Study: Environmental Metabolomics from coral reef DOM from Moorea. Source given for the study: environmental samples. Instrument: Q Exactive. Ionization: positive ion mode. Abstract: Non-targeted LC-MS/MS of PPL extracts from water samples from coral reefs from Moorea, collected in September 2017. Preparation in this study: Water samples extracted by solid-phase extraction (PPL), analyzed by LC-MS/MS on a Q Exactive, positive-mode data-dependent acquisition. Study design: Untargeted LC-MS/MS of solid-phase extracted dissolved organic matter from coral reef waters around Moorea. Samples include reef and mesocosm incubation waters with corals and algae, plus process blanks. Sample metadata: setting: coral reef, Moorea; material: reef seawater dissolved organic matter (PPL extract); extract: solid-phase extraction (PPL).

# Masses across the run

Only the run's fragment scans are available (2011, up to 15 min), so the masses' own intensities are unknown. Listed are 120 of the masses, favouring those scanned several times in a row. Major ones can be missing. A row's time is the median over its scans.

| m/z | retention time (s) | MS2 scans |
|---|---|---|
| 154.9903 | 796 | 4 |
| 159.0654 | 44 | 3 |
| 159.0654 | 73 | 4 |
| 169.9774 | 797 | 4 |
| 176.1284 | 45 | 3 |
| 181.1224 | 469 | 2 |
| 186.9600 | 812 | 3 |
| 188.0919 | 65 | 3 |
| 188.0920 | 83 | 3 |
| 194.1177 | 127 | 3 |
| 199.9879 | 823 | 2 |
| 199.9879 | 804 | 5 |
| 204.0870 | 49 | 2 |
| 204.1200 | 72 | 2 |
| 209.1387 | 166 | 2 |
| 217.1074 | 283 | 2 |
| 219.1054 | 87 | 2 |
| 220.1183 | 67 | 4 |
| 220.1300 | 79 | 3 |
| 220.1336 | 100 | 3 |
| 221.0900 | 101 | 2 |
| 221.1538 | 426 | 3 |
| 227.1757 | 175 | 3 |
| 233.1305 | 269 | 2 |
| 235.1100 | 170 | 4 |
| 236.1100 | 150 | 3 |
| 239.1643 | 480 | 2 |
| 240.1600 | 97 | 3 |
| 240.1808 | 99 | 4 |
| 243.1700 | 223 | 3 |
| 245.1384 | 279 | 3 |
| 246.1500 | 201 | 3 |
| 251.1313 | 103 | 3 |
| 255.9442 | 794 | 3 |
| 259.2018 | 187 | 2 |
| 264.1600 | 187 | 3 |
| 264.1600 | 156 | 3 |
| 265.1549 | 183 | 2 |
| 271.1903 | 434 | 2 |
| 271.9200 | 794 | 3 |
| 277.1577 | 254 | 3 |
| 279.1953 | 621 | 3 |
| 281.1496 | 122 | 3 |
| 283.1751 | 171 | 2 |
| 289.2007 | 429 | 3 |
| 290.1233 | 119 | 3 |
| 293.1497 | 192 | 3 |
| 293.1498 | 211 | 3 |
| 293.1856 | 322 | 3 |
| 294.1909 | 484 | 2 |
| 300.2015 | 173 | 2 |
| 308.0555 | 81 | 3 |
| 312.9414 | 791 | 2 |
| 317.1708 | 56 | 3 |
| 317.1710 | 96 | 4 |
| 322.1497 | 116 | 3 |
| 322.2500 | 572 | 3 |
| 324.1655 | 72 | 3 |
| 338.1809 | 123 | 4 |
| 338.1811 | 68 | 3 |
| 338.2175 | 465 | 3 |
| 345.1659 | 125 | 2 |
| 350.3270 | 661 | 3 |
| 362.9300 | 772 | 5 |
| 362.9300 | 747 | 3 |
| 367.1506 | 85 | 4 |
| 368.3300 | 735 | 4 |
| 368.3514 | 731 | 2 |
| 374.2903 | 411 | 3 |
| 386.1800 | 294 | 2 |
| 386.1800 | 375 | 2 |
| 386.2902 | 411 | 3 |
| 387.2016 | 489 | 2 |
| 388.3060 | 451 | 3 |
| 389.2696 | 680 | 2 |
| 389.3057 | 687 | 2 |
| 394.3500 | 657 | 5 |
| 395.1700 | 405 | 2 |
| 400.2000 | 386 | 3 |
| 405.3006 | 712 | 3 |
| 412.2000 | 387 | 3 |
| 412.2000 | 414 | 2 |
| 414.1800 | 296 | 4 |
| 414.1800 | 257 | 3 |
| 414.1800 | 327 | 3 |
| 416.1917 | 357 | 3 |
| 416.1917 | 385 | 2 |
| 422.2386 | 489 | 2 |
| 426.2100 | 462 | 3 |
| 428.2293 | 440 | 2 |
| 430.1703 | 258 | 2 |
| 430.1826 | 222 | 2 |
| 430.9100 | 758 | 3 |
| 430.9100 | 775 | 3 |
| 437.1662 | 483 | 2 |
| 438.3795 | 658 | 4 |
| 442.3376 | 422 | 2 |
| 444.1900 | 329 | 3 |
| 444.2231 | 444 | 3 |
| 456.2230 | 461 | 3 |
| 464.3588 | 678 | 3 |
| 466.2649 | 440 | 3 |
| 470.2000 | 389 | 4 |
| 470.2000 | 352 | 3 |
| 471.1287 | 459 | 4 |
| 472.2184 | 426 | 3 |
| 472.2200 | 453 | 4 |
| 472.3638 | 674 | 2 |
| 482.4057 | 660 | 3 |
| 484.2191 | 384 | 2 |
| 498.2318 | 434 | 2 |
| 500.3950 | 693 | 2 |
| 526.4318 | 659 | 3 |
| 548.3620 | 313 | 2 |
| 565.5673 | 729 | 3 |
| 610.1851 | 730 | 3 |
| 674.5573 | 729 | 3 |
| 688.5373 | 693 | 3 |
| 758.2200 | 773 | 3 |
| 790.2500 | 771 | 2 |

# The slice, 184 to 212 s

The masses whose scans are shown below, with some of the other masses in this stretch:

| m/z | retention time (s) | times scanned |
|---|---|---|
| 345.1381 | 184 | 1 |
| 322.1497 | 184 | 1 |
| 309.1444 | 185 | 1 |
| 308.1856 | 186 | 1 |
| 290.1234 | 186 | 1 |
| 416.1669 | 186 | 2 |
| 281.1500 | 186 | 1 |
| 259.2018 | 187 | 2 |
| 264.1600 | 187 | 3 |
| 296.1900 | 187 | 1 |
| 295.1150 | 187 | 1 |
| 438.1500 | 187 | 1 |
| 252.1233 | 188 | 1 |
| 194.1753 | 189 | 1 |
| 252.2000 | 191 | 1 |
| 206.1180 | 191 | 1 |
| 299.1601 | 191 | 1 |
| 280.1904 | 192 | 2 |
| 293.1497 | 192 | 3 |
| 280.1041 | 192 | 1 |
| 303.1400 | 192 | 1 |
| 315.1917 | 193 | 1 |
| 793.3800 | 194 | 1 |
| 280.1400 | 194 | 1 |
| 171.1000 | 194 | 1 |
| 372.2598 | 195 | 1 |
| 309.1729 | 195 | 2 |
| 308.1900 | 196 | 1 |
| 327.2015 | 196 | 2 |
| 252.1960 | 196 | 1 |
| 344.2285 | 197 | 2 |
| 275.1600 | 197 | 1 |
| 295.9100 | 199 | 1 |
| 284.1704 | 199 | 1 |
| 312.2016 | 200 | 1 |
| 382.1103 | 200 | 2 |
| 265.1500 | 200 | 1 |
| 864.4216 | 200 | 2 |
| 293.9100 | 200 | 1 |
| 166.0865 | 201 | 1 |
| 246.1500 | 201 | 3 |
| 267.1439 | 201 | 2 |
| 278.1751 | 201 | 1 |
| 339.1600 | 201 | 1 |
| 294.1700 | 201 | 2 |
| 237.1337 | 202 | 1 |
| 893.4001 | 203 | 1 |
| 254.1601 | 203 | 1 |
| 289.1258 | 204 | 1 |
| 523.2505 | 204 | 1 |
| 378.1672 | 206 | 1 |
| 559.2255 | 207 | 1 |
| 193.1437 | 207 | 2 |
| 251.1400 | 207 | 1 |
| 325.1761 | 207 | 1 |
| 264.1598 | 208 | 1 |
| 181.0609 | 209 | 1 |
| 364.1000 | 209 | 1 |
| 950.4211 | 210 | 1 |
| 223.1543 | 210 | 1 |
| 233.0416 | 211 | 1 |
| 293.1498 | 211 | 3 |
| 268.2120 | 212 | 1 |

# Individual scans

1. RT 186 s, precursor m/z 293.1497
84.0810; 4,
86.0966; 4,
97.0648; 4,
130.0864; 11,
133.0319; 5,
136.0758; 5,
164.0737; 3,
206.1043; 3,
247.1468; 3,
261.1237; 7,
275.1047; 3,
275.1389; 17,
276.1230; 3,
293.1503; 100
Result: Likely formula C15H20N2O4 ([M+H]+, ion C15H21N2O4+). Estimated probability 0.72.
Peak formulas, by exact mass: 84.0810 C5H10N+ | 86.0966 C5H12N+ | 97.0648 C6H9O+ | 130.0864 C6H12NO2+ | 136.0758 C8H10NO+ | 206.1043 C11H14N2O2+• | 261.1237 C14H17N2O3+ (loss of CH4O) | 275.1389 C15H19N2O3+ (loss of H2O) | 276.1230 C15H18NO4+ (loss of NH3) | 293.1503 C15H21N2O4+ (precursor)

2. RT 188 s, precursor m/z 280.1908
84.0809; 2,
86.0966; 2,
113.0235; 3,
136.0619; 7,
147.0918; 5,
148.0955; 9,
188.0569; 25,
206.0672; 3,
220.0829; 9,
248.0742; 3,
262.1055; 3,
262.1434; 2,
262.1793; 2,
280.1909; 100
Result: Ion formula probably C16H26NO3+. This scan alone may not settle the call.

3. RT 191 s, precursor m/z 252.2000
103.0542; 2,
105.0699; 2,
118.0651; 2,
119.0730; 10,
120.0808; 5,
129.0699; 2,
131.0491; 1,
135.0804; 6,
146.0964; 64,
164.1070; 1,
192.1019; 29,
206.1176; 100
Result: No confident formula. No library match.

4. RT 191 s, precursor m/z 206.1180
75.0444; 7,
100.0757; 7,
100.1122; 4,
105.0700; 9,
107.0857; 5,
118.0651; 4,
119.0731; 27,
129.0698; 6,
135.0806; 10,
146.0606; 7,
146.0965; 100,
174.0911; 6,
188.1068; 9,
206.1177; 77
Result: Ion formula C12H16NO2+; adduct and structure open. May be an in-source fragment. Estimated probability 0.99.
Peak formulas, by exact mass: 75.0444 C3H7O2+ | 100.0757 C5H10NO+ | 105.0700 C8H9+ | 107.0857 C8H11+ (loss of C4H5NO2) | 118.0651 C8H8N+ (loss of C4H8O2) | 119.0731 C8H9N+• | 129.0698 C10H9+ (loss of C2H7NO2) | 135.0806 C9H11O+ (loss of C3H5NO) | 146.0606 C9H8NO+ (loss of C3H8O) | 146.0965 C10H12N+ (loss of C2H4O2) | 174.0911 C11H12NO+ (loss of CH4O) | 188.1068 C12H14NO+ (loss of H2O) | 206.1177 C12H16NO2+ (precursor)

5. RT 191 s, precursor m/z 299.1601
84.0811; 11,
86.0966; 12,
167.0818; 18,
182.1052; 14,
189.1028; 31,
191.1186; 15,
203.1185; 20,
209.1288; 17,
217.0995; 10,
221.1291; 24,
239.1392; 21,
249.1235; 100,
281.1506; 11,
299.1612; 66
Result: Ion formula probably C14H23N2O5+. This ion alone may not settle the call. Estimated probability 0.87.
Peak formulas, by exact mass: 84.0811 C5H10N+ | 86.0966 C5H12N+ | 167.0818 C8H11N2O2+ | 182.1052 C9H14N2O2+• | 189.1028 C11H13N2O+ | 191.1186 C11H15N2O+ | 203.1185 C12H15N2O+ | 209.1288 C11H17N2O2+ (loss of C3H6O3) | 221.1291 C12H17N2O2+ (loss of C2H6O3) | 239.1392 C12H19N2O3+ (loss of C2H4O2) | 249.1235 C13H17N2O3+ | 281.1506 C14H21N2O4+ (loss of H2O) | 299.1612 C14H23N2O5+ (precursor)

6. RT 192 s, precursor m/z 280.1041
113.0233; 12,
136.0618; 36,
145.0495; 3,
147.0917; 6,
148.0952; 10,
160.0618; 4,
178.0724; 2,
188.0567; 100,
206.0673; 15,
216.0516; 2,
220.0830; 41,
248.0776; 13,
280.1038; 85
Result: Likely formula C11H13N5O4 ([M+H]+, ion C11H14N5O4+). Estimated probability 0.97. Likely class: Carboxylic acids and derivatives.
Candidates for C11H13N5O4 [M+H]+, with the chance of each: COC(=O)CC(Nc1ncnc2nc[nH]c12)C(=O)OC (in silico): 17% | other: 83%
Peak formulas, by exact mass: 113.0233 C5H5O3+ | 136.0618 C5H6N5+ | 147.0917 C9H11N2+ | 188.0567 C8H6N5O+ (loss of C3H8O3) | 206.0673 C8H8N5O2+ (loss of C3H6O2) | 220.0830 C9H10N5O2+ (loss of C2H4O2) | 248.0776 C10H10N5O3+ (loss of CH4O) | 280.1038 C11H14N5O4+ (precursor)

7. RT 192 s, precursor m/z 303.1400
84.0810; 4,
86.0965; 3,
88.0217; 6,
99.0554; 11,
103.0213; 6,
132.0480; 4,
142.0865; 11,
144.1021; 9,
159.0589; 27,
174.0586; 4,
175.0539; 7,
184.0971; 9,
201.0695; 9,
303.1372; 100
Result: Likely formula C13H22N2O4S ([M+H]+, ion C13H23N2O4S+). Estimated probability 0.75.
Peak formulas, by exact mass: 84.0810 C5H10N+ | 86.0965 C5H12N+ | 88.0217 C3H6NS+ | 99.0554 C4H7N2O+ | 103.0213 C4H7OS+ | 132.0480 C5H10NOS+ | 142.0865 C7H12NO2+ | 144.1021 C7H14NO2+ | 159.0589 C6H11N2OS+ | 174.0586 C7H12NO2S+ | 175.0539 C6H11N2O2S+ | 184.0971 C9H14NO3+ | 201.0695 C8H13N2O2S+ | 303.1372 C13H23N2O4S+ (precursor)

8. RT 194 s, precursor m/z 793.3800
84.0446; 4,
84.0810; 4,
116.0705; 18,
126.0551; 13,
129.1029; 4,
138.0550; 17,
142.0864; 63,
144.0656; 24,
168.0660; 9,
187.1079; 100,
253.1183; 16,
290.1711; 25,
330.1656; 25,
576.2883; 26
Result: Likely formula C33H56N6O16 ([M+H]+, ion C33H57N6O16+). Estimated probability 0.88. Likely class: Carboxylic acids and derivatives.
Candidates for C33H56N6O16 [M+H]+, with the chance of each: COC(=O)C(N)CCCC(NC(=O)CCC(NC(=O)C(C)NC(=O)C(C)OC1C(O)C(CO)OC(OC)C1NC(C)=O)C(=O)OC)C(=O)NC(C)C(=O)OC (in silico): 11% | other: 89%
Peak formulas, by exact mass: 84.0446 C4H6NO+ | 84.0810 C5H10N+ | 116.0705 C5H10NO2+ | 126.0551 C6H8NO2+ | 129.1029 C6H13N2O+ | 138.0550 C7H8NO2+ | 142.0864 C7H12NO2+ | 144.0656 C6H10NO3+ | 168.0660 C8H10NO3+ | 187.1079 C8H15N2O3+ | 253.1183 C12H17N2O4+ | 290.1711 C12H24N3O5+ | 330.1656 C14H24N3O6+

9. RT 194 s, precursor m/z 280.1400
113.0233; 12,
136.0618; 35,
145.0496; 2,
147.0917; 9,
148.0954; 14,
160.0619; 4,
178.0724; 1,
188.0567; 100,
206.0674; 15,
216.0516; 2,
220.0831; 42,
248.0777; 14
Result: Low-mass fragments fit 147.0917 C9H11N2+, 136.0618 C5H6N5+. No confident formula. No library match.

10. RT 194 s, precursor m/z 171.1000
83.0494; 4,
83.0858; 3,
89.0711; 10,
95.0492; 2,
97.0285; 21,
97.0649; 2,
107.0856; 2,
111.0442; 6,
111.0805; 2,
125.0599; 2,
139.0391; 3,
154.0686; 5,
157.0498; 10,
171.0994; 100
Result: Low-mass fragments fit 125.0599 C7H9O2+, 111.0805 C7H11O+, 111.0442 C6H7O2+, 107.0856 C8H11+, 97.0649 C6H9O+, 97.0285 C5H5O2+, 95.0492 C6H7O+, 83.0858 C6H11+, 83.0494 C5H7O+. No confident formula. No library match.

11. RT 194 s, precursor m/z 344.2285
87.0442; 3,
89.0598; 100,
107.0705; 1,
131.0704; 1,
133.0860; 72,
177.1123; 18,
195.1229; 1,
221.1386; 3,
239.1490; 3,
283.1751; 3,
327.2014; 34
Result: C14H30O8, seen as [M+NH4]+; assigned to heptaethylene glycol, OCCOCCOCCOCCOCCOCCOCCO. Estimated probability 0.96. Likely class: Organooxygen compounds.
Candidates for C14H30O8 [M+NH4]+, with the chance of each: heptaethylene glycol, OCCOCCOCCOCCOCCOCCOCCO: 96% | other: 4%
Peak formulas, by exact mass: 89.0598 C4H9O2+ (piece *CCOCCO) | 133.0860 C6H13O3+ (piece *CCOCCOCCO) | 177.1123 C8H17O4+ (piece *CCOCCOCCOCCO) | 327.2014 C14H31O8+ (loss of NH3)

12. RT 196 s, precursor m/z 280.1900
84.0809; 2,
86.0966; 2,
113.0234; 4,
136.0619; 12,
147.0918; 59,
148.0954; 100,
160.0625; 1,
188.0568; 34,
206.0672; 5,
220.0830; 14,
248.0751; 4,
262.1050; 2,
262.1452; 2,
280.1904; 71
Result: Low-mass fragments fit 136.0619 C5H6N5+. No confident formula. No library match.

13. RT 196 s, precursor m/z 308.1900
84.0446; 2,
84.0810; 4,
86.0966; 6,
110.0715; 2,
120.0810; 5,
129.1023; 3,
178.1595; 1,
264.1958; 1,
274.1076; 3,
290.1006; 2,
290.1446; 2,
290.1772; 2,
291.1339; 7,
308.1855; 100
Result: Low-mass fragments fit 120.0810 C8H10N+, 110.0715 C5H8N3+, 86.0966 C5H12N+, 84.0810 C5H10N+, 84.0446 C4H6NO+. No confident formula. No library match.

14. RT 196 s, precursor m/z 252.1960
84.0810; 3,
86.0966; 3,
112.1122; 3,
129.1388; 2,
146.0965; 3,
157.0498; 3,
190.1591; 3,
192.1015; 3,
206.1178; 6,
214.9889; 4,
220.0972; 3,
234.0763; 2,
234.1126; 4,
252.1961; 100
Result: Ion formula C15H26NO2+; adduct and structure open. This scan alone may not settle the call.

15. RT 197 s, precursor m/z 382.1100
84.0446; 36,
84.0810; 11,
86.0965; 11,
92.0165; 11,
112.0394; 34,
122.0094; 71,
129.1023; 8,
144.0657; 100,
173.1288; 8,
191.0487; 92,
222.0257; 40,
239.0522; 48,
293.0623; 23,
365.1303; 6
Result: Likely formula C13H23N3O6S2 ([M+H]+, ion C13H24N3O6S2+). Estimated probability 0.97. Likely class: Carboxylic acids and derivatives.
Peak formulas, by exact mass: 84.0446 C4H6NO+ | 84.0810 C5H10N+ | 86.0965 C5H12N+ | 92.0165 C2H6NOS+ | 112.0394 C5H6NO2+ | 129.1023 C6H13N2O+ | 144.0657 C6H10NO3+ | 173.1288 C8H17N2O2+ | 191.0487 C6H11N2O3S+ | 222.0257 C7H12NO3S2+ | 239.0522 C7H15N2O3S2+ | 293.0623 C10H17N2O4S2+ (loss of C3H7NO2)

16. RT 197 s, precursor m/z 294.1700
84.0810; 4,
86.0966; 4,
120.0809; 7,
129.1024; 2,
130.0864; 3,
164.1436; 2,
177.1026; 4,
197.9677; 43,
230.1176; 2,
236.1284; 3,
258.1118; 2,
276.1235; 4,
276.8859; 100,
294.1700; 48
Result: Ion formula probably C16H24NO4+. This scan alone may not settle the call. Much of the strong signal is not assigned to this ion.

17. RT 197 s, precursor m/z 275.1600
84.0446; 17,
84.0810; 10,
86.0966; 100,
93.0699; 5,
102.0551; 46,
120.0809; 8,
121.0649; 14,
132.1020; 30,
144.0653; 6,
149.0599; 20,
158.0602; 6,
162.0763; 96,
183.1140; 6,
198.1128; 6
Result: Likely formula C12H22N2O5 ([M+H]+, ion C12H23N2O5+). Estimated probability 0.95. Likely class: Carboxylic acids and derivatives.
Peak formulas, by exact mass: 84.0446 C4H6NO+ | 84.0810 C5H10N+ | 86.0966 C5H12N+ | 93.0699 C7H9+ | 102.0551 C4H8NO2+ | 120.0809 C8H10N+ | 121.0649 C8H9O+ | 132.1020 C6H14NO2+ | 144.0653 C6H10NO3+ | 149.0599 C9H9O2+ | 158.0602 C10H8NO+ | 162.0763 C6H12NO4+ | 198.1128 C10H16NO3+ (loss of C2H7NO2)

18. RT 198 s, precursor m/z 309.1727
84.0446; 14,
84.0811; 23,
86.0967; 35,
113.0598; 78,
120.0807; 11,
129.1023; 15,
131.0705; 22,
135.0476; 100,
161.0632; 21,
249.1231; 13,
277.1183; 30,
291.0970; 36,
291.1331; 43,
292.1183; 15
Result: Probably not a sample metabolite as such: calcium adduct ion, CaC14H27N3O2+. Estimated probability 0.50.

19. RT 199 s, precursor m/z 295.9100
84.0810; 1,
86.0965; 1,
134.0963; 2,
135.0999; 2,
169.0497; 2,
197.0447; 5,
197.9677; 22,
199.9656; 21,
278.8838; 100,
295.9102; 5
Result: Losses from the precursor: NH3 to 278.8838. No confident formula. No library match.

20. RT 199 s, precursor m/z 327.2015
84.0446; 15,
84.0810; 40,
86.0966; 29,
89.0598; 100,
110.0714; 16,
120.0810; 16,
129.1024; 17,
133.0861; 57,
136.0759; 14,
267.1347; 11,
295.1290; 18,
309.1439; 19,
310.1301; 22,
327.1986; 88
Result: Elutes with scan 11, and the two masses fit one molecule, C14H30O8, as [M+NH4]+ there and [M+H]+ here. From this scan alone: Low-mass fragments fit 136.0759 C8H10NO+, 133.0861 C6H13O3+, 129.1024 C6H13N2O+, 120.0810 C8H10N+, 110.0714 C5H8N3+, 89.0598 C4H9O2+, 86.0966 C5H12N+, 84.0810 C5H10N+, 84.0446 C4H6NO+. No confident formula. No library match.

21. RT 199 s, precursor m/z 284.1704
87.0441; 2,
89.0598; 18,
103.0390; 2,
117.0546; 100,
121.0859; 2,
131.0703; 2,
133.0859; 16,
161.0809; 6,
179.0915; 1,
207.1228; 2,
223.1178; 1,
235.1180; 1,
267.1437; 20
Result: [M+NH4]+ of C11H22O7; best candidate, uncertain: COC(=O)COCCOCCOCCOCCO. Estimated probability 0.69. Likely class: Carboxylic acids and derivatives.
Candidates for C11H22O7 [M+NH4]+, with the chance of each: COC(=O)COCCOCCOCCOCCO: 69% | other: 31%
Peak formulas, by exact mass: 89.0598 C4H9O2+ | 117.0546 C5H9O3+ | 133.0859 C6H13O3+ | 267.1437 C11H23O7+ (loss of NH3)

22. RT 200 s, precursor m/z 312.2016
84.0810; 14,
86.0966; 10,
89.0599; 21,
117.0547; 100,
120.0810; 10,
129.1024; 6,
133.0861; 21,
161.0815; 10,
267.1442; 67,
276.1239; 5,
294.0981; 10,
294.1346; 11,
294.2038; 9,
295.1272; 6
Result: Likely formula C13H26O7 ([M+NH4]+, ion C13H30NO7+). Estimated probability 0.75.
Peak formulas, by exact mass: 89.0599 C4H9O2+ | 117.0547 C5H9O3+ | 133.0861 C6H13O3+ | 161.0815 C7H13O4+ | 267.1442 C11H23O7+ (loss of C2H7N)

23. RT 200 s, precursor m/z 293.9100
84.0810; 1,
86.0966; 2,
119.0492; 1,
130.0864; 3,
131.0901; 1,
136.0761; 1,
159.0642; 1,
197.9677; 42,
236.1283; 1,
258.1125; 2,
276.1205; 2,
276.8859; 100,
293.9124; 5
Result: Ion formula probably C8H10Br2NO+. Estimated probability 0.78.
Peak formulas, by exact mass: 197.9677 C8H7BrO+• | 276.8859 C8H7Br2O+ (loss of NH3) | 293.9124 C8H10Br2NO+ (precursor)

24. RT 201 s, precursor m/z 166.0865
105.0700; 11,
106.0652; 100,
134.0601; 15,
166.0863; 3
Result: Likely formula C9H11NO2 ([M+H]+, ion C9H12NO2+). Estimated probability 0.93.
Peak formulas, by exact mass: 105.0700 C8H9+ (loss of CH3NO2) | 106.0652 C7H8N+ (loss of C2H4O2) | 134.0601 C8H8NO+ (loss of CH4O) | 166.0863 C9H12NO2+ (precursor)

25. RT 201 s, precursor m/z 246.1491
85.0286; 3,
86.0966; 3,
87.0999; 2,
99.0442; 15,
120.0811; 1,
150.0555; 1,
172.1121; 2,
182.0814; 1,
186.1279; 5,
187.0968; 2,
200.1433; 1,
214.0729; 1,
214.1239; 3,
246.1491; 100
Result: Ion formula C15H20NO2+; adduct and structure open. Estimated probability 0.99.
Peak formulas, by exact mass: 85.0286 C4H5O2+ | 86.0966 C5H12N+ | 99.0442 C5H7O2+ | 120.0811 C8H10N+ | 150.0555 C8H8NO2+ (loss of C7H12) | 172.1121 C12H14N+ (loss of C3H6O2) | 186.1279 C13H16N+ (loss of C2H4O2) | 200.1433 C14H18N+ (loss of CH2O2) | 246.1491 C15H20NO2+ (precursor)

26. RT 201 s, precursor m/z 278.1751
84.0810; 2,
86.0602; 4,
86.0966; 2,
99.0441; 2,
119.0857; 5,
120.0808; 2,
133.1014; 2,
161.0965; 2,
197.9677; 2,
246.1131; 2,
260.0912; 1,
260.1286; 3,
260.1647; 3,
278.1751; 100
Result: Ion formula C16H24NO3+; adduct and structure open. Estimated probability 0.99.
Peak formulas, by exact mass: 84.0810 C5H10N+ | 86.0602 C4H8NO+ | 86.0966 C5H12N+ | 99.0441 C5H7O2+ | 119.0857 C9H11+ | 120.0808 C8H10N+ | 133.1014 C10H13+ | 161.0965 C11H13O+ | 260.1647 C16H22NO2+ (loss of H2O) | 278.1751 C16H24NO3+ (precursor)

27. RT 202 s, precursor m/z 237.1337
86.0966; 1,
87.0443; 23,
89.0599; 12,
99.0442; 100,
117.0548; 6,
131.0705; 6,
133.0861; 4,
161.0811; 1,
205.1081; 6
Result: Likely formula C10H20O6 ([M+H]+, ion C10H21O6+). Estimated probability 0.99. Likely class: Carboxylic acids and derivatives.
Candidates for C10H20O6 [M+H]+, with the chance of each: methyl 3-[2-[2-(2-hydroxyethoxy)ethoxy]ethoxy]propanoate, COC(=O)CCOCCOCCOCCO: 7% | COCCOC(=O)CCOCCOCCO (in silico): 4% | other: 89%
Peak formulas, by exact mass: 87.0443 C4H7O2+ | 89.0599 C4H9O2+ | 99.0442 C5H7O2+ | 117.0548 C5H9O3+ | 131.0705 C6H11O3+ | 205.1081 C9H17O5+ (loss of CH4O)

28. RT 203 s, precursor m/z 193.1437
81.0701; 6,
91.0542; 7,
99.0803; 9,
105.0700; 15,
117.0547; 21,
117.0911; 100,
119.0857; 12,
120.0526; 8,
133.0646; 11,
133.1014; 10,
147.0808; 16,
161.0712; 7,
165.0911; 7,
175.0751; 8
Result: Likely formula C9H20O4 ([M+H]+, ion C9H21O4+). Estimated probability 0.95.
Peak formulas, by exact mass: 81.0701 C6H9+ | 91.0542 C7H7+ | 99.0803 C6H11O+ | 105.0700 C8H9+ | 117.0911 C6H13O2+ (loss of C3H8O2)

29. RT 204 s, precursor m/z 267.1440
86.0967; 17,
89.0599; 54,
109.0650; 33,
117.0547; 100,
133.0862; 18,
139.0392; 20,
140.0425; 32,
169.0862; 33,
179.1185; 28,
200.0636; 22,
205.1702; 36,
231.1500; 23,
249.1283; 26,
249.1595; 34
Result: Elutes with scan 21, and together they fit one molecule, C11H22O7, as [M+NH4]+ there and [M+H]+ here. Going by this scan only: Low-mass fragments fit 133.0862 C6H13O3+, 117.0547 C5H9O3+, 89.0599 C4H9O2+, 86.0967 C5H12N+. No confident formula. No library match.

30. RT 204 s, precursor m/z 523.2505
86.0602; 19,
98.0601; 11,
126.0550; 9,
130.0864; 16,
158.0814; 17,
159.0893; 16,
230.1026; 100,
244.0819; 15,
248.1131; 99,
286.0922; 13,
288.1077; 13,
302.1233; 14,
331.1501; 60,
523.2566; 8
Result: Formula candidates: C22H39N2O12+, score 0.69. Assuming C22H39N2O12+: assigned product ions: 331.1501 C14H23N2O7+, 302.1233 C13H20NO7+, 288.1077 C12H18NO7+, 286.0922 C12H16NO7+, 248.1131 C10H18NO6+, 244.0819 C10H14NO6+, 230.1026 C10H16NO5+, 158.0814 C7H12NO3+, 130.0864 C6H12NO2+, 126.0550 C6H8NO2+, 98.0601 C5H8NO+, 86.0602 C4H8NO+. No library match.

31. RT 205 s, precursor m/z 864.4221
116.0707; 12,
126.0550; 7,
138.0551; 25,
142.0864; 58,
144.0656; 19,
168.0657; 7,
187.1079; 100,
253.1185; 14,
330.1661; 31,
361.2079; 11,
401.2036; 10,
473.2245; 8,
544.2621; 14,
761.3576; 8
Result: Likely formula C36H61N7O17 ([M+H]+, ion C36H62N7O17+). Estimated probability 0.90. Likely class: Carboxylic acids and derivatives.
Peak formulas, by exact mass: 116.0707 C5H10NO2+ | 126.0550 C6H8NO2+ | 138.0551 C7H8NO2+ | 142.0864 C7H12NO2+ | 144.0656 C6H10NO3+ | 168.0657 C8H10NO3+ | 187.1079 C8H15N2O3+ | 253.1185 C12H17N2O4+ | 330.1661 C14H24N3O6+ | 361.2079 C15H29N4O6+ | 401.2036 C17H29N4O7+ | 544.2621 C23H38N5O10+ | 761.3576 C32H53N6O15+

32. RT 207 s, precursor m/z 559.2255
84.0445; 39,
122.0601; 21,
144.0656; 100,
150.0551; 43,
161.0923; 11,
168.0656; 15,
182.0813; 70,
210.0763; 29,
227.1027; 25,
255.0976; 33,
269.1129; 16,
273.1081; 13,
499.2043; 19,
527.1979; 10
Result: Likely formula C23H34N4O12 ([M+H]+, ion C23H35N4O12+). Estimated probability 0.90.
Peak formulas, by exact mass: 84.0445 C4H6NO+ | 122.0601 C7H8NO+ | 144.0656 C6H10NO3+ | 150.0551 C8H8NO2+ | 161.0923 C6H13N2O3+ | 168.0656 C8H10NO3+ | 182.0813 C9H12NO3+ | 210.0763 C10H12NO4+ | 227.1027 C10H15N2O4+ | 255.0976 C11H15N2O5+ | 269.1129 C12H17N2O5+ | 273.1081 C11H17N2O6+ | 499.2043 C21H31N4O10+ (loss of C2H4O2) | 527.1979 C22H31N4O11+ (loss of CH4O)

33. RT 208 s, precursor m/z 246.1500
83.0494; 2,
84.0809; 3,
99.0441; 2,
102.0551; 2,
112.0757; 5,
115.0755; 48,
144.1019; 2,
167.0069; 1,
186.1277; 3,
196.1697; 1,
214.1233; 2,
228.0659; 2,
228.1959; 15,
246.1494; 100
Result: Ion formula probably C15H20NO2+. Estimated probability 0.89.
Peak formulas, by exact mass: 83.0494 C5H7O+ | 84.0809 C5H10N+ | 99.0441 C5H7O2+ | 102.0551 C4H8NO2+ | 112.0757 C6H10NO+ | 115.0755 C6H11O2+ | 144.1019 C7H14NO2+ | 186.1277 C13H16N+ (loss of C2H4O2) | 214.1233 C14H16NO+ (loss of CH4O) | 246.1494 C15H20NO2+ (precursor)

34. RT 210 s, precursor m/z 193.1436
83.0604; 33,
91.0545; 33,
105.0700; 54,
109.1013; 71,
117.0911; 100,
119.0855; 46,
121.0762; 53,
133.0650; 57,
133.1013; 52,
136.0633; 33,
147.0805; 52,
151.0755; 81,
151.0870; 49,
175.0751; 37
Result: Likely formula C9H20O4 ([M+H]+, ion C9H21O4+).

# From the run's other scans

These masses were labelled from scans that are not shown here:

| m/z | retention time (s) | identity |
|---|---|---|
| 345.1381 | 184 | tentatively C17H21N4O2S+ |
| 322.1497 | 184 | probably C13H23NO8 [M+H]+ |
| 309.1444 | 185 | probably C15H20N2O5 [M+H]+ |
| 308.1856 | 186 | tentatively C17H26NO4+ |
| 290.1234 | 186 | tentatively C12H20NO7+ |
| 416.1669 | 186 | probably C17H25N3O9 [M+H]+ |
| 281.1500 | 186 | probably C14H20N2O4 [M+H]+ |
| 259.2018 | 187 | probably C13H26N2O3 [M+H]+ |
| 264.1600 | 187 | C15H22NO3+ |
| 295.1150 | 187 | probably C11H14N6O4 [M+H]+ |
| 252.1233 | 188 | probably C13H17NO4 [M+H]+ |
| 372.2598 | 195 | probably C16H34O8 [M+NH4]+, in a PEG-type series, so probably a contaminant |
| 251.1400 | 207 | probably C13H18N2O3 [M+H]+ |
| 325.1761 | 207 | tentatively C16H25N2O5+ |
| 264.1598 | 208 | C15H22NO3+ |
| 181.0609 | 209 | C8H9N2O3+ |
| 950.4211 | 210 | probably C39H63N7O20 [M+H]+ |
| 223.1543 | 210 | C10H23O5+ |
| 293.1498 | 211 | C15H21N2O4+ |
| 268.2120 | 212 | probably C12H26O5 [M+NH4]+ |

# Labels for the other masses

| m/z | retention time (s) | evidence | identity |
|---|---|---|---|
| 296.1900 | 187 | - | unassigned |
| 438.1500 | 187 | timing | probably [M+Na]+ of the molecule that gives 416.1669 (C17H25N3O9) |
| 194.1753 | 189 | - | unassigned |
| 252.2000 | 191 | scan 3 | unassigned |
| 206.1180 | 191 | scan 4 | C12H16NO2+ |
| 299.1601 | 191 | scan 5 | tentatively C14H23N2O5+ |
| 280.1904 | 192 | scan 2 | tentatively C16H26NO3+ |
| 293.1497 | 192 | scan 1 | probably C15H20N2O4 [M+H]+ |
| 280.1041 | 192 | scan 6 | probably C11H13N5O4 [M+H]+ |
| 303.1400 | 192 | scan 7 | probably C13H22N2O4S [M+H]+ |
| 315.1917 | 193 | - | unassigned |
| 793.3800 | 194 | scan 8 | probably C33H56N6O16 [M+H]+ |
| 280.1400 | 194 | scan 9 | unassigned |
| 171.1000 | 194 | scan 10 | unassigned |
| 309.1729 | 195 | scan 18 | probably a calcium adduct ion |
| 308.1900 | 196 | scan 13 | unassigned |
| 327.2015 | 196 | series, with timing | probably [M+H]+ of the molecule that gives 344.2285 (heptaethylene glycol), usually a lab contaminant |
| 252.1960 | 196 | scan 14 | probably C15H26NO2+ |
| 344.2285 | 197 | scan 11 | heptaethylene glycol, C14H30O8 [M+NH4]+, usually a lab contaminant |
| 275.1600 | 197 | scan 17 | probably C12H22N2O5 [M+H]+ |
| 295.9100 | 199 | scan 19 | unassigned |
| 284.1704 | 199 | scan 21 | tentatively COC(=O)COCCOCCOCCOCCO, C11H22O7 [M+NH4]+, usually a lab contaminant |
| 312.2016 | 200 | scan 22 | probably C13H26O7 [M+NH4]+, in a PEG-type series, so probably a contaminant |
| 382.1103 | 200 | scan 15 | probably C13H23N3O6S2 [M+H]+ |
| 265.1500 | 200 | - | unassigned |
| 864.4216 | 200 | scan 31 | probably C36H61N7O17 [M+H]+ |
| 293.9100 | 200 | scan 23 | tentatively C8H10Br2NO+ |
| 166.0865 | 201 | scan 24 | probably C9H11NO2 [M+H]+ |
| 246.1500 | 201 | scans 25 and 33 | C15H20NO2+ |
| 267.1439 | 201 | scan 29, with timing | probably [M+H]+ of the molecule that gives 284.1704 (tentatively COC(=O)COCCOCCOCCOCCO), usually a lab contaminant |
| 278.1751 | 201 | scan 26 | C16H24NO3+ |
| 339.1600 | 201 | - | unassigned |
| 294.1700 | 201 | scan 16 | tentatively C16H24NO4+ (the spectrum may be mixed) |
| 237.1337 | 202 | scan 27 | probably C10H20O6 [M+H]+ |
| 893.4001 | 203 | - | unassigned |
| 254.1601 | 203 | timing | probably [M+NH4]+ of the molecule that gives 237.1337 (C10H20O6) |
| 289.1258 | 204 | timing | probably [M+Na]+ of the molecule that gives 284.1704 (tentatively COC(=O)COCCOCCOCCOCCO), usually a lab contaminant |
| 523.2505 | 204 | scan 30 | unassigned |
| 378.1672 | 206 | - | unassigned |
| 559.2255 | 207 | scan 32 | probably C23H34N4O12 [M+H]+ |
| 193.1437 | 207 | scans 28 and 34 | probably C9H20O4 [M+H]+ |
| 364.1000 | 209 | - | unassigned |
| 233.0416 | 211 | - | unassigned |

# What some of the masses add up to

- At 186 s, 2 masses probably come from one molecule, C17H25N3O9: 416.1669 [M+H]+ and 438.1500 [M+Na]+.
- At 197 s, 2 masses probably come from one molecule, heptaethylene glycol (C14H30O8), usually a lab contaminant: 344.2285 [M+NH4]+ and 327.2015 [M+H]+.
- At 199 s, 3 masses probably come from one molecule, tentatively COC(=O)COCCOCCOCCOCCO (C11H22O7), usually a lab contaminant: 284.1704 [M+NH4]+, 267.1439 [M+H]+ and 289.1258 [M+Na]+.
- At 202 s, 2 masses probably come from one molecule, C10H20O6: 237.1337 [M+H]+ and 254.1601 [M+NH4]+.